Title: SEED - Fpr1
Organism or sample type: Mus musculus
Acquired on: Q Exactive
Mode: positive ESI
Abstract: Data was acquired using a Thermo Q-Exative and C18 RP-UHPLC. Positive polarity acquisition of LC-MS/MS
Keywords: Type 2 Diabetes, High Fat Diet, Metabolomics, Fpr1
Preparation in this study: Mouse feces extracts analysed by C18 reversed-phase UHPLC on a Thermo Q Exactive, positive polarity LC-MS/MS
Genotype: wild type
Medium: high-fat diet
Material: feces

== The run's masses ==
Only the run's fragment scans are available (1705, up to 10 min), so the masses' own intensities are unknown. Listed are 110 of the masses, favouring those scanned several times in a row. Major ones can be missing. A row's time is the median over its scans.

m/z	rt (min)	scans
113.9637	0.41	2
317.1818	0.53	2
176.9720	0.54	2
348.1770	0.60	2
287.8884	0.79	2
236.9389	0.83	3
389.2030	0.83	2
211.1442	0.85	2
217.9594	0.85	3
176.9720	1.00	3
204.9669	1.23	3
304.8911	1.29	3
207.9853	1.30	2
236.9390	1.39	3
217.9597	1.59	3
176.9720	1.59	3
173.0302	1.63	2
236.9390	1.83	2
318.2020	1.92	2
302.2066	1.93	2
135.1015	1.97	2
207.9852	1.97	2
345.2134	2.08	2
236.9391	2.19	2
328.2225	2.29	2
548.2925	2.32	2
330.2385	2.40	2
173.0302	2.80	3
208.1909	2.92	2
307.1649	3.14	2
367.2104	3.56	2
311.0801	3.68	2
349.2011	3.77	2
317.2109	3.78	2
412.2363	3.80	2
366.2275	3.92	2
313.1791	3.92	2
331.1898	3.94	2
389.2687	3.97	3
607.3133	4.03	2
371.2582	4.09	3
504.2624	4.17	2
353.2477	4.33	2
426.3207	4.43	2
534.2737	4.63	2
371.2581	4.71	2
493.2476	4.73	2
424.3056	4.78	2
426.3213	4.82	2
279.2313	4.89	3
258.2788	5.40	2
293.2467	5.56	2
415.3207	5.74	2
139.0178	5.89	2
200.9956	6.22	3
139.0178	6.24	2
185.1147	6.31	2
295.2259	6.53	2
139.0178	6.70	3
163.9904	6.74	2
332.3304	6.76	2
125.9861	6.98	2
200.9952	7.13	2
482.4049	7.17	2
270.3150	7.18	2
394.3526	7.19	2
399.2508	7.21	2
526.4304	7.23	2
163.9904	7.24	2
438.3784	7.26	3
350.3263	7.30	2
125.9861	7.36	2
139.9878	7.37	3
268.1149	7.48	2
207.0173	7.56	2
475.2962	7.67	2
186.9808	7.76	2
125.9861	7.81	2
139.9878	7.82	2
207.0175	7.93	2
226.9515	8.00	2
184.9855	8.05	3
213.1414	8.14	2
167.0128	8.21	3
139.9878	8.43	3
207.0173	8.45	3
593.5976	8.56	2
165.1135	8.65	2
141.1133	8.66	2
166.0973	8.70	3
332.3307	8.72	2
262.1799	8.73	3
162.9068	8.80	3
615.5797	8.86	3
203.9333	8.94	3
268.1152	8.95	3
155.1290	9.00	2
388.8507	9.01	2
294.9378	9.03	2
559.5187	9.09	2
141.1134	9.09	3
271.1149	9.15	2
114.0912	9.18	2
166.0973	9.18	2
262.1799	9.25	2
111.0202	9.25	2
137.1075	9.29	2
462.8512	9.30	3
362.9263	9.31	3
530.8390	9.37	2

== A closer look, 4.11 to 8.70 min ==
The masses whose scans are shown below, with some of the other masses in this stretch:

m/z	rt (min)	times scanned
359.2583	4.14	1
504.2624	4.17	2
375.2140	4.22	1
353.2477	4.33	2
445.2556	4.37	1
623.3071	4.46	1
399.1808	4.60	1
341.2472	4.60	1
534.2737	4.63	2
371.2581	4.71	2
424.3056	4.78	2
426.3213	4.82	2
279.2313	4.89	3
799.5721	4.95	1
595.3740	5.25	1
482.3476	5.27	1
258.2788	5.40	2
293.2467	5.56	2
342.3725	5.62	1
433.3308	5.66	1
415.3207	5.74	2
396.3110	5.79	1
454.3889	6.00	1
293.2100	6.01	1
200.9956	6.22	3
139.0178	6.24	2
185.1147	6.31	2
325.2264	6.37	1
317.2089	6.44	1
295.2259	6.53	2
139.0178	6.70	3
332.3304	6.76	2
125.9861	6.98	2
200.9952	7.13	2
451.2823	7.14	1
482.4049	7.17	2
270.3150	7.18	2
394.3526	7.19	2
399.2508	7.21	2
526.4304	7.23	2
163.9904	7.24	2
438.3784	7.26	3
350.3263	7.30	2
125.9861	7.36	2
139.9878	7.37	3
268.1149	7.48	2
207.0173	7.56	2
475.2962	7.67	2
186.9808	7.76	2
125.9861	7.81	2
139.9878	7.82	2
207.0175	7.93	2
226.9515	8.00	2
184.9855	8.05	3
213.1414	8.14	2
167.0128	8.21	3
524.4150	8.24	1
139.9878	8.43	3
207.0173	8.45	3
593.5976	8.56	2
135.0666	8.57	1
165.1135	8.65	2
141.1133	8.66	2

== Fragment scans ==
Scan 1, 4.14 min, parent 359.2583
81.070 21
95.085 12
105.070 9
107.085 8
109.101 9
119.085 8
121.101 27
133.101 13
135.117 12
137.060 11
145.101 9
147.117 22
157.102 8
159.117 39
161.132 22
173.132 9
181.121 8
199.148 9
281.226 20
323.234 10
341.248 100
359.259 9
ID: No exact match. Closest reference: ChenoDeoxyCholic acid, CC(CCC(=O)O)C1CCC2C3C(O)CC4CC(O)CCC4(C)C3CCC12C ([M+H-H2O]+ 375.2894), shifted by -16.0313 (-CH4). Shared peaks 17, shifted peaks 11. That gives C23H35O3+. The formula is firmer than the structure.

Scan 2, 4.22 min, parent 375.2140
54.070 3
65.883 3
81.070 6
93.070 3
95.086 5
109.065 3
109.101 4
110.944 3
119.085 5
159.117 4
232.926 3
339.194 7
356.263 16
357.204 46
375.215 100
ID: Fragment formulas: 357.204 C20H30NaO4+, 159.117 C12H15+, 119.085 C9H11+, 109.101 C8H13+, 95.086 C7H11+, 81.070 C6H9+. Likely formula C20H32O5 ([M+Na]+, ion C20H32NaO5+). Estimated probability 0.94.

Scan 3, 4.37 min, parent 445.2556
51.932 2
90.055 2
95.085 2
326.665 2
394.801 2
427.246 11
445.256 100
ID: Ion formula C24H38NaO6+; adduct and structure open. Estimated probability 0.91.
Structure candidates for C24H38O6 [M+Na]+, most likely first: CCCCC(C)CC(O)C=CC1C(O)CC(=O)C1CC(=O)C1CCC(C(=O)O)CC1 (0.38); CC(CCC(=O)O)C1CCC2C3C(=O)C(O)C4CC(O)CCC4(C)C3CC(O)C12C (0.13); other (0.49)

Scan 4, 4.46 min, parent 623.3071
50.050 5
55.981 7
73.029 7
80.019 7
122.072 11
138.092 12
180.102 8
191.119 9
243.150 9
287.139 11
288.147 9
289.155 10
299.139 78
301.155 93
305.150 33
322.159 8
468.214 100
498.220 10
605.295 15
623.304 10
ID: Fragment formulas: 605.295 C33H41N4O7+, 468.214 C25H30N3O6+, 305.150 C16H21N2O4+, 301.155 C17H21N2O3+, 299.139 C17H19N2O3+, 138.092 C8H12NO+. Likely formula C33H42N4O8 ([M+H]+, ion C33H43N4O8+). Estimated probability 0.82. Likely class: Tetrapyrroles and derivatives.

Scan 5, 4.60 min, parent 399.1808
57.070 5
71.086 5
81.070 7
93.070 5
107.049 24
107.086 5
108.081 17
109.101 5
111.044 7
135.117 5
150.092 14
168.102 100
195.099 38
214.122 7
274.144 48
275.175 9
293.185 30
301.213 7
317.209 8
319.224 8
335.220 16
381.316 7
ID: Ion formula C18H32NaO6S+; adduct and structure open. This scan alone may not settle the call.

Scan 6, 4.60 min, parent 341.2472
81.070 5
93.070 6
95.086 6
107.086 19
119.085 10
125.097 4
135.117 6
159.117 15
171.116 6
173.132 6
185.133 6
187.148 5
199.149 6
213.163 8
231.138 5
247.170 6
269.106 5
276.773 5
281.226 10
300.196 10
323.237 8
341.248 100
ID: Ion formula C23H33O2+; adduct and structure open. Estimated probability 1.00.

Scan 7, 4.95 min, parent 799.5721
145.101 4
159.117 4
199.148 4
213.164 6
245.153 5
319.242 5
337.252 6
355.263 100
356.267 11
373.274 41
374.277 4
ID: Ion formula C48H79O9+; adduct and structure open. Another ion of the same compound would help confirm this. Estimated probability 0.95.

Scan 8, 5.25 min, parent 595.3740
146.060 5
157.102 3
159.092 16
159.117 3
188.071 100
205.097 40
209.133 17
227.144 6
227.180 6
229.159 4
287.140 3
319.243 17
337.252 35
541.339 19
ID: Likely formula C35H50N2O6 ([M+H]+, ion C35H51N2O6+). Estimated probability 0.96.

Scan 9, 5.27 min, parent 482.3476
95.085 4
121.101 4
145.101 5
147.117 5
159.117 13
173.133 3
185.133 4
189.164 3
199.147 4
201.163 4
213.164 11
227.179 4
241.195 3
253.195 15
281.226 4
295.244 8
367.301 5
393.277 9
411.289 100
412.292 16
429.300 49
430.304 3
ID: Assigned ions: 429.300 C27H41O4+, 411.289 C27H39O3+, 253.195 C19H25+, 213.164 C16H21+, 159.117 C12H15+, 147.117 C11H15+. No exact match. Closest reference: trihydroxycholestanoic acid, CC(CCCC(C)C1CCC2C3C(O)CC4CC(O)CCC4(C)C3CC(O)C12C)C(=O)O ([M+NH4]+ 468.3684), shifted by +13.9793 (+O -H2). 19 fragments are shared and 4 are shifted. Formula C27H44O6, [M+NH4]+. Probably CH2 oxidized to a carbonyl; the site is not known. The scaffold is a hypothesis.

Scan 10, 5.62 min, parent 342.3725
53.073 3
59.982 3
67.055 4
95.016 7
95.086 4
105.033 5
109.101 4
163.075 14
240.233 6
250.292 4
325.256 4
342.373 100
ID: Low-mass fragments fit 109.101 C8H13+, 95.086 C7H11+.

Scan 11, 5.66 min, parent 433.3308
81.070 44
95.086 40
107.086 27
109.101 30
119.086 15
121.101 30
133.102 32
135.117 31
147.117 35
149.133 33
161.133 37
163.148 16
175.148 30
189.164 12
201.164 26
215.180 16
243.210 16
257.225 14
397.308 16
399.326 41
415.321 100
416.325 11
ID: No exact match. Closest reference: 3-hydroxy-5-cholestenoic acid, CC(CCCC(C)C1CCC2C3CC=C4CC(O)CCC4(C)C3CCC12C)C(=O)O ([M+H]+ 417.3363), shifted by +15.9949 (+O). 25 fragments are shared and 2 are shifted. That gives C27H44O4 ([M+H]+). Reads as an extra oxygen (hydroxylated or oxidized form). Treat the relationship as a lead only.

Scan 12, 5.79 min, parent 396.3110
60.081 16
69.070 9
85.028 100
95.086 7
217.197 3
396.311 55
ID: Ion formula C23H42NO4+; adduct and structure open. Estimated probability 1.00.

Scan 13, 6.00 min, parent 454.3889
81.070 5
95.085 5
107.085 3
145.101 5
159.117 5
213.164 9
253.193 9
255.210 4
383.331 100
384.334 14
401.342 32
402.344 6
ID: [M+NH4]+ of C27H48O4; probably 5beta-cholestane-3alpha,7alpha,12alpha,26-tetrol, CC(CO)CCCC(C)C1CCC2C3C(O)CC4CC(O)CCC4(C)C3CC(O)C12C or a near isomer. Estimated probability 0.90. Likely class: Steroids and steroid derivatives.
Structure candidates for C27H48O4 [M+NH4]+, most likely first: 5beta-cholestane-3alpha,7alpha,12alpha,26-tetrol, CC(CO)CCCC(C)C1CCC2C3C(O)CC4CC(O)CCC4(C)C3CC(O)C12C (0.41); 5beta-Cholestane-3alpha,7alpha,12alpha,23-tetrol, CC(C)CC(O)CC(C)C1CCC2C3C(O)CC4CC(O)CCC4(C)C3CC(O)C12C (0.05); Cholestane-3,7,12,25-tetrol, CC(CCCC(C)(C)O)C1CCC2C3C(O)CC4CC(O)CCC4(C)C3CC(O)C12C (0.04); 5alpha-Cholestane-3alpha,7alpha,16alpha,26-tetrol, CC(CO)CCCC(C)C1C(O)CC2C3C(O)CC4CC(O)CCC4(C)C3CCC21C (0.04); 5beta-cholestane-3alpha,7alpha,12alpha,24-tetrol, CC(C)C(O)CCC(C)C1CCC2C3C(O)CC4CC(O)CCC4(C)C3CC(O)C12C (0.03); other (0.43)

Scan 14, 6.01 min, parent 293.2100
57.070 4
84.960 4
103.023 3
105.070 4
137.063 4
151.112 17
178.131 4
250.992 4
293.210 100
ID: Best ion formula, uncertain: C18H29O3+. This scan alone may not settle the call. Estimated probability 0.86.

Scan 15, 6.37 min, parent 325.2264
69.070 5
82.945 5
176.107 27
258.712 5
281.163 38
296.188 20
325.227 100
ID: Ion formula C21H29N2O+; adduct and structure open. Estimated probability 1.00.

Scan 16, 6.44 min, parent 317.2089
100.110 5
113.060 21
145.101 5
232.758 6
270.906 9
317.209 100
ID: Ion formula C18H30NaO3+; adduct and structure open. Another ion of the same compound would help confirm this. Estimated probability 0.98.

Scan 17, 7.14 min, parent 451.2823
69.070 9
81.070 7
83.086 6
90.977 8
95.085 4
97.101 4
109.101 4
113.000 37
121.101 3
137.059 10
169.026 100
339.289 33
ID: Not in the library, but it fragments like LPA 18:1 offset by +14.0157 = +CH2. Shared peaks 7, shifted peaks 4. Likely C22H43O7P, observed as [M+H]+. The link is tentative.

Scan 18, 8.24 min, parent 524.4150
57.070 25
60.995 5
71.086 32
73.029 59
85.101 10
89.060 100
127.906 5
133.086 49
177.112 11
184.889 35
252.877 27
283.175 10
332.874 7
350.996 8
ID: Assigned ions: 85.101 C6H13+, 73.029 C3H5O2+, 71.086 C5H11+, 57.070 C4H9+. Likely formula C27H54O8 ([M+NH4]+, ion C27H58NO8+). Estimated probability 0.93.
Structure candidates for C27H54O8 [M+NH4]+, most likely first: CCCCCCCCCCCCCCOCCOCCOCCOCCOCCOCCOC=O (in silico) (0.14); other (0.86)

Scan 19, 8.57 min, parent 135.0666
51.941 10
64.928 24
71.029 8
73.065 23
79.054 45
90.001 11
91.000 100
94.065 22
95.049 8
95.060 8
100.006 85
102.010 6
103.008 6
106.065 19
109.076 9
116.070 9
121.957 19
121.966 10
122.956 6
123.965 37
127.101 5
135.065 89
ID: Best ion formula, uncertain: C6H7N4+. This scan alone may not settle the call.

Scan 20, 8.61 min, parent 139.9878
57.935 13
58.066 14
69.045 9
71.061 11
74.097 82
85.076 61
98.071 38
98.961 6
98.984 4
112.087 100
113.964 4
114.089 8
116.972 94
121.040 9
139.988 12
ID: No confident match or formula.

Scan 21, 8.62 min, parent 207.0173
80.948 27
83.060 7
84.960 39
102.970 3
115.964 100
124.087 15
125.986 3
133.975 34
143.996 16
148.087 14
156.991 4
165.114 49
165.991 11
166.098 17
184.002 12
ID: Low-mass fragments fit 83.060 C4H7N2+.

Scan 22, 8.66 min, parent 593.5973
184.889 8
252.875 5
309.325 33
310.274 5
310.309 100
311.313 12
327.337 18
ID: Fragments: 327.337 C20H43N2O+, 309.325 C20H41N2+. Ion formula C38H77N2O2+; adduct and structure open.

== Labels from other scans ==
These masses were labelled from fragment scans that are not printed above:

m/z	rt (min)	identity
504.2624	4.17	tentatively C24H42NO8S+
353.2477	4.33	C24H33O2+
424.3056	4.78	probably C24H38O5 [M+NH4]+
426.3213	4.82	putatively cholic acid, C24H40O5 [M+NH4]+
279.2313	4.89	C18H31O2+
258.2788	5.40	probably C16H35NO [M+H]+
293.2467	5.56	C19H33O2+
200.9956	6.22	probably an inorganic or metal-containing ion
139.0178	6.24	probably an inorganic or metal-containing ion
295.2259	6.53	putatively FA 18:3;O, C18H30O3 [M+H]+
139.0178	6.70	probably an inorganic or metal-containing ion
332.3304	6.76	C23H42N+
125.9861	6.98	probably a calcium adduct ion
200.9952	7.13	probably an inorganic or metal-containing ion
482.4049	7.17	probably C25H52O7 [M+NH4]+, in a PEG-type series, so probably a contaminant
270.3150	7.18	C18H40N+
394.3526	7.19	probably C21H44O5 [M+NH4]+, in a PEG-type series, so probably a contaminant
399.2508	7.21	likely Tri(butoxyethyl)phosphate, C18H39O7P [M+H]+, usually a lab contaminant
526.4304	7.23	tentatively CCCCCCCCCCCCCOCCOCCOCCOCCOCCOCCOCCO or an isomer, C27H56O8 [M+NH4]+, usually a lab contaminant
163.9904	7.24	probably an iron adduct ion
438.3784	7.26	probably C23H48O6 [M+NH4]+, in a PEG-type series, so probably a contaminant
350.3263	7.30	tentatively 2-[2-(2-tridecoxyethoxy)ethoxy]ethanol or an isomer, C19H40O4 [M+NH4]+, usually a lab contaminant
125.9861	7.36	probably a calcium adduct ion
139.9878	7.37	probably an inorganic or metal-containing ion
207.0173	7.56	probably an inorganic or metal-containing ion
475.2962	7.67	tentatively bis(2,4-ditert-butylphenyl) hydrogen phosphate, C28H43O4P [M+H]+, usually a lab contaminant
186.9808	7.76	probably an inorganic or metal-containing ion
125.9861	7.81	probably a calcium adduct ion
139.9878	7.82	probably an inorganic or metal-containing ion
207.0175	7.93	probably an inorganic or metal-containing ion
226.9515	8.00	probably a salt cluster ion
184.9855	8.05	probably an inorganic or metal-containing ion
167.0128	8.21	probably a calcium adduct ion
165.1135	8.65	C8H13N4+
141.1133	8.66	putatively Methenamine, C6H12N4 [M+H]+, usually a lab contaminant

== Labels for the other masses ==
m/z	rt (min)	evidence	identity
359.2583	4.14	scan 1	C23H35O3+
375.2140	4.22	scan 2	probably C20H32O5 [M+Na]+
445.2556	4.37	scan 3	C24H38NaO6+
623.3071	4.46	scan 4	probably C33H42N4O8 [M+H]+
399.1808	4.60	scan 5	probably C18H32NaO6S+
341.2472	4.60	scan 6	C23H33O2+
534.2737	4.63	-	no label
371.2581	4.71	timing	probably [M+H-2H2O]+ of the molecule that gives 424.3056 (C24H38O5)
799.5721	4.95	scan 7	probably C48H79O9+
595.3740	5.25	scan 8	probably C35H50N2O6 [M+H]+
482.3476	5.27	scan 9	probably C27H44O6 [M+NH4]+
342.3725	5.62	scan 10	no label
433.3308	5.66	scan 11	probably C27H44O4 [M+H]+
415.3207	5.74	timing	probably [M+H-H2O]+ of the molecule that gives 433.3308 (C27H44O4)
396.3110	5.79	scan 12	C23H42NO4+
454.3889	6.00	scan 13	likely 5beta-cholestane-3alpha,7alpha,12alpha,26-tetrol or an isomer, C27H48O4 [M+NH4]+
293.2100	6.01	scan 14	tentatively C18H29O3+
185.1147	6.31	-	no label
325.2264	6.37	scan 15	C21H29N2O+
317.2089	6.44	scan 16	probably C18H30NaO3+
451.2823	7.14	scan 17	probably C22H43O7P [M+H]+
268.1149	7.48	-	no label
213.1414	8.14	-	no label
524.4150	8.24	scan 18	probably C27H54O8 [M+NH4]+
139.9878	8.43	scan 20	no label
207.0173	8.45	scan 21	no label
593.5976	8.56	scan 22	probably C38H77N2O2+
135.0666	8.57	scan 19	tentatively C6H7N4+

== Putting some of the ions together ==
- At 4.78 min, 2 masses probably come from one molecule, C24H38O5: 424.3056 [M+NH4]+ and 371.2581 [M+H-2H2O]+.
- At 5.66 min, 2 masses probably come from one molecule, C27H44O4: 433.3308 [M+H]+ and 415.3207 [M+H-H2O]+.